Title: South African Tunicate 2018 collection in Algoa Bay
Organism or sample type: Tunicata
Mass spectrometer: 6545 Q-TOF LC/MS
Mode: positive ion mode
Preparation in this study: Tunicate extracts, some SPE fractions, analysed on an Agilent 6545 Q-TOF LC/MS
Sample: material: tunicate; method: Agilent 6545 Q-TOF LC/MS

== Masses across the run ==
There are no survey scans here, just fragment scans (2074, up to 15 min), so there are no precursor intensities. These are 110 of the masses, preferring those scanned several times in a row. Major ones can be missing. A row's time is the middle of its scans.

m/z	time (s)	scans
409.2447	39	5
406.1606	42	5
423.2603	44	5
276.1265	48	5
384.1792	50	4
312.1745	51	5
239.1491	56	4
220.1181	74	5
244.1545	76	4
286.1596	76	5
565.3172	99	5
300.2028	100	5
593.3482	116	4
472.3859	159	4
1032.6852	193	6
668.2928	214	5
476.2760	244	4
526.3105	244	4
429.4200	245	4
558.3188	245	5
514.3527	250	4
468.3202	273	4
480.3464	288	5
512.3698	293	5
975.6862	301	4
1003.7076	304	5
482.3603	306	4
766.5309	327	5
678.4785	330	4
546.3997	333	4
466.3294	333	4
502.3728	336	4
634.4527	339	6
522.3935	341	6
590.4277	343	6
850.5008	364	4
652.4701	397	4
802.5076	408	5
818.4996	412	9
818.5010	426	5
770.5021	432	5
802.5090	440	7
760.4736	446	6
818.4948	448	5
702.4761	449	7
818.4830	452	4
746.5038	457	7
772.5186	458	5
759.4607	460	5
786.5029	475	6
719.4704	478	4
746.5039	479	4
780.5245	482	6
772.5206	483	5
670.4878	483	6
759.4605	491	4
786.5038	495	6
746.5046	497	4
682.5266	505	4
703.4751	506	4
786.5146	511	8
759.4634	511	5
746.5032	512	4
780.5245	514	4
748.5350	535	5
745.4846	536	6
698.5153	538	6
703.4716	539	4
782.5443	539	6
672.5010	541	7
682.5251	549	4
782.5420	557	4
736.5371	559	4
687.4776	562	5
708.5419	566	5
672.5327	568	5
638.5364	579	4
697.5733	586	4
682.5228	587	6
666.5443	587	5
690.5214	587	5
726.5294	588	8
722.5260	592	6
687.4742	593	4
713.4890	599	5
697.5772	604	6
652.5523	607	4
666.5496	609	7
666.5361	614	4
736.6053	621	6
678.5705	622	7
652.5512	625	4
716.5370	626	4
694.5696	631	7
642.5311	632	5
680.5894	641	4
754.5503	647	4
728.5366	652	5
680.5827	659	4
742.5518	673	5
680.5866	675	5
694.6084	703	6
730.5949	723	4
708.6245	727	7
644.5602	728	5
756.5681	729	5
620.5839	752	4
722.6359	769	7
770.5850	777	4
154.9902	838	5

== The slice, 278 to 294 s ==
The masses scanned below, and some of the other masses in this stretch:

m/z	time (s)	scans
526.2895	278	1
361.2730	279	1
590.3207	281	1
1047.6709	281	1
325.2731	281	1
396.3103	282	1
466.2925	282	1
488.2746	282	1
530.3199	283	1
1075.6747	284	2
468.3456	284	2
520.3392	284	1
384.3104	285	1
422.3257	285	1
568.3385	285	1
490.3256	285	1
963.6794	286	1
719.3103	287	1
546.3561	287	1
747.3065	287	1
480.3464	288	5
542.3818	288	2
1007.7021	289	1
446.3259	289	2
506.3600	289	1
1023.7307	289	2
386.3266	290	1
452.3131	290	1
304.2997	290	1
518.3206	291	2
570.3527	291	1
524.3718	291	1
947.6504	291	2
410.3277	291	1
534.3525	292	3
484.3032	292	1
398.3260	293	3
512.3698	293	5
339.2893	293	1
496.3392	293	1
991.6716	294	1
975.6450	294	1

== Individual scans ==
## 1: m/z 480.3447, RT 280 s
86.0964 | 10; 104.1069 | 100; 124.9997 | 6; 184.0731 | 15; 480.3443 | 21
Composition C24H51NO6P+; not identified further. Likely class: Glycerophospholipids.
Peak assignments:
86.0964 C5H12N+
104.1069 C5H14NO+
124.9997 C2H6O4P+
480.3443 precursor

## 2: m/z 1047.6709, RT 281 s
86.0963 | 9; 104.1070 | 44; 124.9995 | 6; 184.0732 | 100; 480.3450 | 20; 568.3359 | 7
Low-mass fragments fit 104.1070 C5H14NO+, 86.0963 C5H12N+. Formula: undetermined. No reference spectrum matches.

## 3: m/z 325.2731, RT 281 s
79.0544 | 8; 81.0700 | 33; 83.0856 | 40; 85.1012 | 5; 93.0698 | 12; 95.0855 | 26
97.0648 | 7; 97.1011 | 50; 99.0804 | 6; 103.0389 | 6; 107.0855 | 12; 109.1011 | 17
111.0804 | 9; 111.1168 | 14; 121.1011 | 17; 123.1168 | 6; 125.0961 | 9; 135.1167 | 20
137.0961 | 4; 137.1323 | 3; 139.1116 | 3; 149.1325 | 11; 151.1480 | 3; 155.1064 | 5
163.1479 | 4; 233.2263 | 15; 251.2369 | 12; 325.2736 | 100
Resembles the [M+H-H2O]+ spectrum of MG 18:1 (m/z 339.2894); the precursor differs by -CH2. Ion formula C20H37O3+. The scaffold is a hypothesis.
Peak assignments:
79.0544 C6H7+
81.0700 C6H9+
83.0856 C6H11+
85.1012 C6H13+
93.0698 C7H9+
95.0855 C7H11+
97.0648 C6H9O+
97.1011 C7H13+
99.0804 C6H11O+
107.0855 C8H11+
109.1011 C8H13+
111.0804 C7H11O+
111.1168 C8H15+
121.1011 C9H13+
123.1168 C9H15+
125.0961 C8H13O+
135.1167 C10H15+
137.1323 C10H17+
139.1116 C9H15O+
149.1325 C11H17+
151.1480 C11H19+
163.1479 C12H19+
233.2263 C17H29+ (C3H8O3 lost)
251.2369 C17H31O+ (C3H6O2 lost)
325.2736 precursor

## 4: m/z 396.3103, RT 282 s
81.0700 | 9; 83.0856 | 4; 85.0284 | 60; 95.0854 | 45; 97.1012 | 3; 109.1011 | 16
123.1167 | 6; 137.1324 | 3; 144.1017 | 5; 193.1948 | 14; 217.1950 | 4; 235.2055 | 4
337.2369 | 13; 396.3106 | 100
Level 3: CAR 16:2 | C23H41NO4 | [M+H]+. The chain is known only by its carbons and double bonds.
Peak assignments:
81.0700 C6H9+
83.0856 C6H11+
85.0284 C4H5O2+
95.0854 C7H11+
97.1012 C7H13+
109.1011 C8H13+
123.1167 C9H15+
137.1324 C10H17+
144.1017 C7H14NO2+
193.1948 C14H25+
217.1950 C16H25+
235.2055 C16H27O+
337.2369 C20H33O4+ (C3H9N lost)
396.3106 precursor

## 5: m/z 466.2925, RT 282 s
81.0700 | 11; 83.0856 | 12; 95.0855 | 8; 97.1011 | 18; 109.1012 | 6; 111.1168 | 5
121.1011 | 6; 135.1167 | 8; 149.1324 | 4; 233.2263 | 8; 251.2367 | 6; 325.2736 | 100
Level 3: LPE 17:1 | C22H44NO7P | [M+H]+.
Peak assignments:
81.0700 C6H9+
83.0856 C6H11+
95.0855 C7H11+
97.1011 C7H13+
109.1012 C8H13+
111.1168 C8H15+
121.1011 C9H13+
135.1167 C10H15+
149.1324 C11H17+
233.2263 C17H29+
251.2367 C17H31O+
325.2736 C20H37O3+

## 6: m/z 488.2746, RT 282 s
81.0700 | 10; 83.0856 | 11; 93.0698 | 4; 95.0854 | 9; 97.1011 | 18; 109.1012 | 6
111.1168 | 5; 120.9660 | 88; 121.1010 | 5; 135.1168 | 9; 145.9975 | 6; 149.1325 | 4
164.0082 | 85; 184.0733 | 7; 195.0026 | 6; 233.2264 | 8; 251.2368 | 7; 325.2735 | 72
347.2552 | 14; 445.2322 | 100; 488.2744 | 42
Appears at about the same time as scan 5, and together they fit one molecule, C22H44NO7P, as [M+H]+ there and [M+Na]+ here. That would make the ion C22H44NNaO7P+.
Peak assignments:
81.0700 C6H9+
83.0856 C6H11+
93.0698 C7H9+
95.0854 C7H11+
97.1011 C7H13+
109.1012 C8H13+
111.1168 C8H15+
121.1010 C9H13+
135.1168 C10H15+
145.9975 C2H6NNaO3P+
149.1325 C11H17+
164.0082 C2H8NNaO4P+
195.0026 C3H9NaO6P+
233.2264 C17H29+
251.2368 C17H31O+
325.2735 C20H37O3+
347.2552 C20H36NaO3+
445.2322 C20H39NaO7P+ (C2H5N lost)
488.2744 precursor

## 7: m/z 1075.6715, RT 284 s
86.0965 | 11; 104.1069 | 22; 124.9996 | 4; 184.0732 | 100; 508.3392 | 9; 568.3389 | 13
Low-mass fragments fit 104.1069 C5H14NO+, 86.0965 C5H12N+. Formula: undetermined. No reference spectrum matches.

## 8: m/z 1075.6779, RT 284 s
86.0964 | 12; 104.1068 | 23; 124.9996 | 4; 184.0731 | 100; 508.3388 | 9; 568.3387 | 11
Low-mass fragments fit 104.1068 C5H14NO+, 86.0964 C5H12N+. Formula: undetermined. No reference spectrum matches.

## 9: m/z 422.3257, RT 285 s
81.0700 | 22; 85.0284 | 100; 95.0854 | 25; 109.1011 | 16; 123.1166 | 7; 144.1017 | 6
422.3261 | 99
Composition C25H44NO4+; not identified further. Likely class: Fatty Acyls.
Peak assignments:
81.0700 C6H9+
85.0284 C4H5O2+
95.0854 C7H11+
109.1011 C8H13+
123.1166 C9H15+
144.1017 C7H14NO2+
422.3261 precursor

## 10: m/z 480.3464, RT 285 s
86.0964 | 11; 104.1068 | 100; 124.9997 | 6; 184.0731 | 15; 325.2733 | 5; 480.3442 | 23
Composition C24H51NO6P+; not identified further.
Peak assignments:
86.0964 C5H12N+
104.1068 C5H14NO+
124.9997 C2H6O4P+
325.2733 C20H37O3+
480.3442 precursor

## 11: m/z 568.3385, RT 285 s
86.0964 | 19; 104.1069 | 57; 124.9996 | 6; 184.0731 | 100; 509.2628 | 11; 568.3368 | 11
Probably LPC 22:6, C30H50NO7P, as [M+H]+.
Peak assignments:
86.0964 C5H12N+
104.1069 C5H14NO+
124.9996 C2H6O4P+
509.2628 C27H42O7P+ (C3H9N lost)
568.3368 precursor

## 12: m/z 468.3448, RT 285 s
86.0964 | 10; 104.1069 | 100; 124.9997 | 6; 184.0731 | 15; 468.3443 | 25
Probably LPC O-15:0, C23H50NO6P, as [M+H]+.
Peak assignments:
86.0964 C5H12N+
104.1069 C5H14NO+
124.9997 C2H6O4P+
468.3443 precursor

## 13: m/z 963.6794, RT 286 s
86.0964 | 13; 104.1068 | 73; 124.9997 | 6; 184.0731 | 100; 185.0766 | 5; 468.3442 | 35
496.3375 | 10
Low-mass fragments fit 104.1068 C5H14NO+, 86.0964 C5H12N+. Formula: undetermined. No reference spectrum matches.

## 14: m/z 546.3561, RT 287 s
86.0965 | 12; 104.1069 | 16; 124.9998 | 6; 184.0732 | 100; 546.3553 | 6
LPC 20:3, C28H52NO7P, [M+H]+; lysophosphatidylcholine by its class-specific fragments.
Peak assignments:
86.0965 C5H12N+
104.1069 C5H14NO+
124.9998 C2H6O4P+
546.3553 precursor

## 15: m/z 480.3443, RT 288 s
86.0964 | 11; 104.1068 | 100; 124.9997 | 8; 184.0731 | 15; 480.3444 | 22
Composition C24H51NO6P+; not identified further. Likely class: Glycerophospholipids.
Peak assignments:
86.0964 C5H12N+
104.1068 C5H14NO+
124.9997 C2H6O4P+
480.3444 precursor

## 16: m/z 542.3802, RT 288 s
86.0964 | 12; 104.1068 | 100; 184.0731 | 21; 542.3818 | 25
Composition C26H57NO8P+; not identified further.
Peak assignments:
86.0964 C5H12N+
104.1068 C5H14NO+
542.3818 precursor

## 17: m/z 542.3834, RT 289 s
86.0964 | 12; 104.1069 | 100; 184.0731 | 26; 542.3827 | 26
Composition C26H57NO8P+; not identified further.
Peak assignments:
86.0964 C5H12N+
104.1069 C5H14NO+
542.3827 precursor

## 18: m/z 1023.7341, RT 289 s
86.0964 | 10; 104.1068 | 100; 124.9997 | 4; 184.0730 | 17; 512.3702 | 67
Ion C50H109N2O14P2+, likely [2M+H]+ of C25H54NO7P; structure open. Likely class: Glycerophospholipids. This ion alone may not settle the call.
Peak assignments:
86.0964 C5H12N+
104.1068 C5H14NO+
124.9997 C2H6O4P+

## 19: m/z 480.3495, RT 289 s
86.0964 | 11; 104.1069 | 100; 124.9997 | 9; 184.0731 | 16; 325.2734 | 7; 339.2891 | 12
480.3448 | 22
Low-mass fragments fit 104.1069 C5H14NO+, 86.0964 C5H12N+. Formula: undetermined. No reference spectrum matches.

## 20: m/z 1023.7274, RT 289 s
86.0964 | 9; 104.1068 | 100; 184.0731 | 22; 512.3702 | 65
Ion formula probably C50H109N2O14P2+. This ion alone may not settle the call.
Peak assignments:
86.0964 C5H12N+
104.1068 C5H14NO+

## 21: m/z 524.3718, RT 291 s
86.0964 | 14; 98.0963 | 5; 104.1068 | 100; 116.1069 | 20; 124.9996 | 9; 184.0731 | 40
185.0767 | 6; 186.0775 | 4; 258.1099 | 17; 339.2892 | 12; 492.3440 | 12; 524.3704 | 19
lysophosphatidylcholine; LPC 18:0; C26H54NO7P; [M+H]+.
Peak assignments:
86.0964 C5H12N+
98.0963 C6H12N+
104.1068 C5H14NO+
116.1069 C6H14NO+
124.9996 C2H6O4P+
258.1099 C8H21NO6P+
339.2892 C21H39O3+
492.3440 C25H51NO6P+ (CH4O lost)
524.3704 precursor

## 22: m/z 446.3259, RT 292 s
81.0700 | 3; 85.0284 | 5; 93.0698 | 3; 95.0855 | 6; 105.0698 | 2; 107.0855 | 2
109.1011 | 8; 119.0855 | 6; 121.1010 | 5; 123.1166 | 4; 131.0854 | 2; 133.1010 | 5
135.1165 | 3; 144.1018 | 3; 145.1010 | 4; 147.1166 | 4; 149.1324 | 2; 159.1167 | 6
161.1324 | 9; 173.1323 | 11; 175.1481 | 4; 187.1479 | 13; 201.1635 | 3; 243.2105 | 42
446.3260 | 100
Composition C27H44NO4+; not identified further.
Peak assignments:
81.0700 C6H9+
85.0284 C4H5O2+
93.0698 C7H9+
95.0855 C7H11+
105.0698 C8H9+
107.0855 C8H11+
109.1011 C8H13+
119.0855 C9H11+
121.1010 C9H13+
123.1166 C9H15+
131.0854 C10H11+
133.1010 C10H13+
135.1165 C10H15+
144.1018 C7H14NO2+
145.1010 C11H13+
147.1166 C11H15+
149.1324 C11H17+
159.1167 C12H15+
161.1324 C12H17+
173.1323 C13H17+
175.1481 C13H19+
187.1479 C14H19+
201.1635 C15H21+
243.2105 C18H27+
446.3260 precursor

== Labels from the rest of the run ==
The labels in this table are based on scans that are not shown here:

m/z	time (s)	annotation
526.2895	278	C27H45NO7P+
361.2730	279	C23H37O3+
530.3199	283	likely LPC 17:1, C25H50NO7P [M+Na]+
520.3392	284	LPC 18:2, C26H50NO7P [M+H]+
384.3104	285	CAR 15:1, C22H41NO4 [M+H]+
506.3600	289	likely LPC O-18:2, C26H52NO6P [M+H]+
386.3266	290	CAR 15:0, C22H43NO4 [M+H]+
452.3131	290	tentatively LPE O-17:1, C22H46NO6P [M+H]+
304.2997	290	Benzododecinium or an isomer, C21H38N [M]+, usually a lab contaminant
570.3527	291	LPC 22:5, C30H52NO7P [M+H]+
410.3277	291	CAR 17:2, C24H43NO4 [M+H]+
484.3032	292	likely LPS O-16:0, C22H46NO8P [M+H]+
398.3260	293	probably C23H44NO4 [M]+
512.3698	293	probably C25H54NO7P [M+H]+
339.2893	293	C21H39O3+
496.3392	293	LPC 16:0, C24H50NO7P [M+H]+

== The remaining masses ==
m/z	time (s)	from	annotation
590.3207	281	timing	probably [M+Na]+ of the molecule that gives 568.3385 (likely LPC 22:6)
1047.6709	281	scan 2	unassigned
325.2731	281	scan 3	C20H37O3+
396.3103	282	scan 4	CAR 16:2, C23H41NO4 [M+H]+
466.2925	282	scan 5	LPE 17:1, C22H44NO7P [M+H]+
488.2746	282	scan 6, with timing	probably [M+Na]+ of the molecule that gives 466.2925 (LPE 17:1)
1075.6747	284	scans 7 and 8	unassigned
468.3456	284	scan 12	likely LPC O-15:0, C23H50NO6P [M+H]+
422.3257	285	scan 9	C25H44NO4+
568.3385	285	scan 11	likely LPC 22:6, C30H50NO7P [M+H]+
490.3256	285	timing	probably [M+Na]+ of the molecule that gives 468.3456 (likely LPC O-15:0)
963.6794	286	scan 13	unassigned
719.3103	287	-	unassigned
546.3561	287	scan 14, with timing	LPC 20:3, C28H52NO7P [M+H]+, though it may just be [M+Na]+ of the molecule that gives 524.3718 (LPC 18:0)
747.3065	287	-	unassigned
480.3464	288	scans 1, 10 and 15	C24H51NO6P+
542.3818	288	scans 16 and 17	C26H57NO8P+
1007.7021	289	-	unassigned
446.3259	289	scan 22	C27H44NO4+
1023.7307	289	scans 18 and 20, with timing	probably [2M+H]+ of the molecule that gives 512.3698 (C25H54NO7P)
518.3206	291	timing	probably [M+Na]+ of the molecule that gives 496.3392 (LPC 16:0)
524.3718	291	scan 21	LPC 18:0, C26H54NO7P [M+H]+
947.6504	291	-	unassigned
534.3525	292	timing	probably [M+Na]+ of the molecule that gives 512.3698 (C25H54NO7P)
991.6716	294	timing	probably [2M+H]+ of the molecule that gives 496.3392 (LPC 16:0)
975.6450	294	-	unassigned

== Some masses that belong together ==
- At 282 s, 2 masses probably come from one molecule, LPE 17:1 (C22H44NO7P): 466.2925 [M+H]+ and 488.2746 [M+Na]+.
- At 284 s, 2 masses probably come from one molecule, likely LPC O-15:0 (C23H50NO6P): 468.3456 [M+H]+ and 490.3256 [M+Na]+.
- At 285 s, 2 masses probably come from one molecule, likely LPC 22:6 (C30H50NO7P): 568.3385 [M+H]+ and 590.3207 [M+Na]+.
- At 293 s, 3 masses probably come from one molecule, C25H54NO7P: 512.3698 [M+H]+, 534.3525 [M+Na]+ and 1023.7307 [2M+H]+.
- At 293 s, 3 masses probably come from one molecule, LPC 16:0 (C24H50NO7P): 496.3392 [M+H]+, 518.3206 [M+Na]+ and 991.6716 [2M+H]+.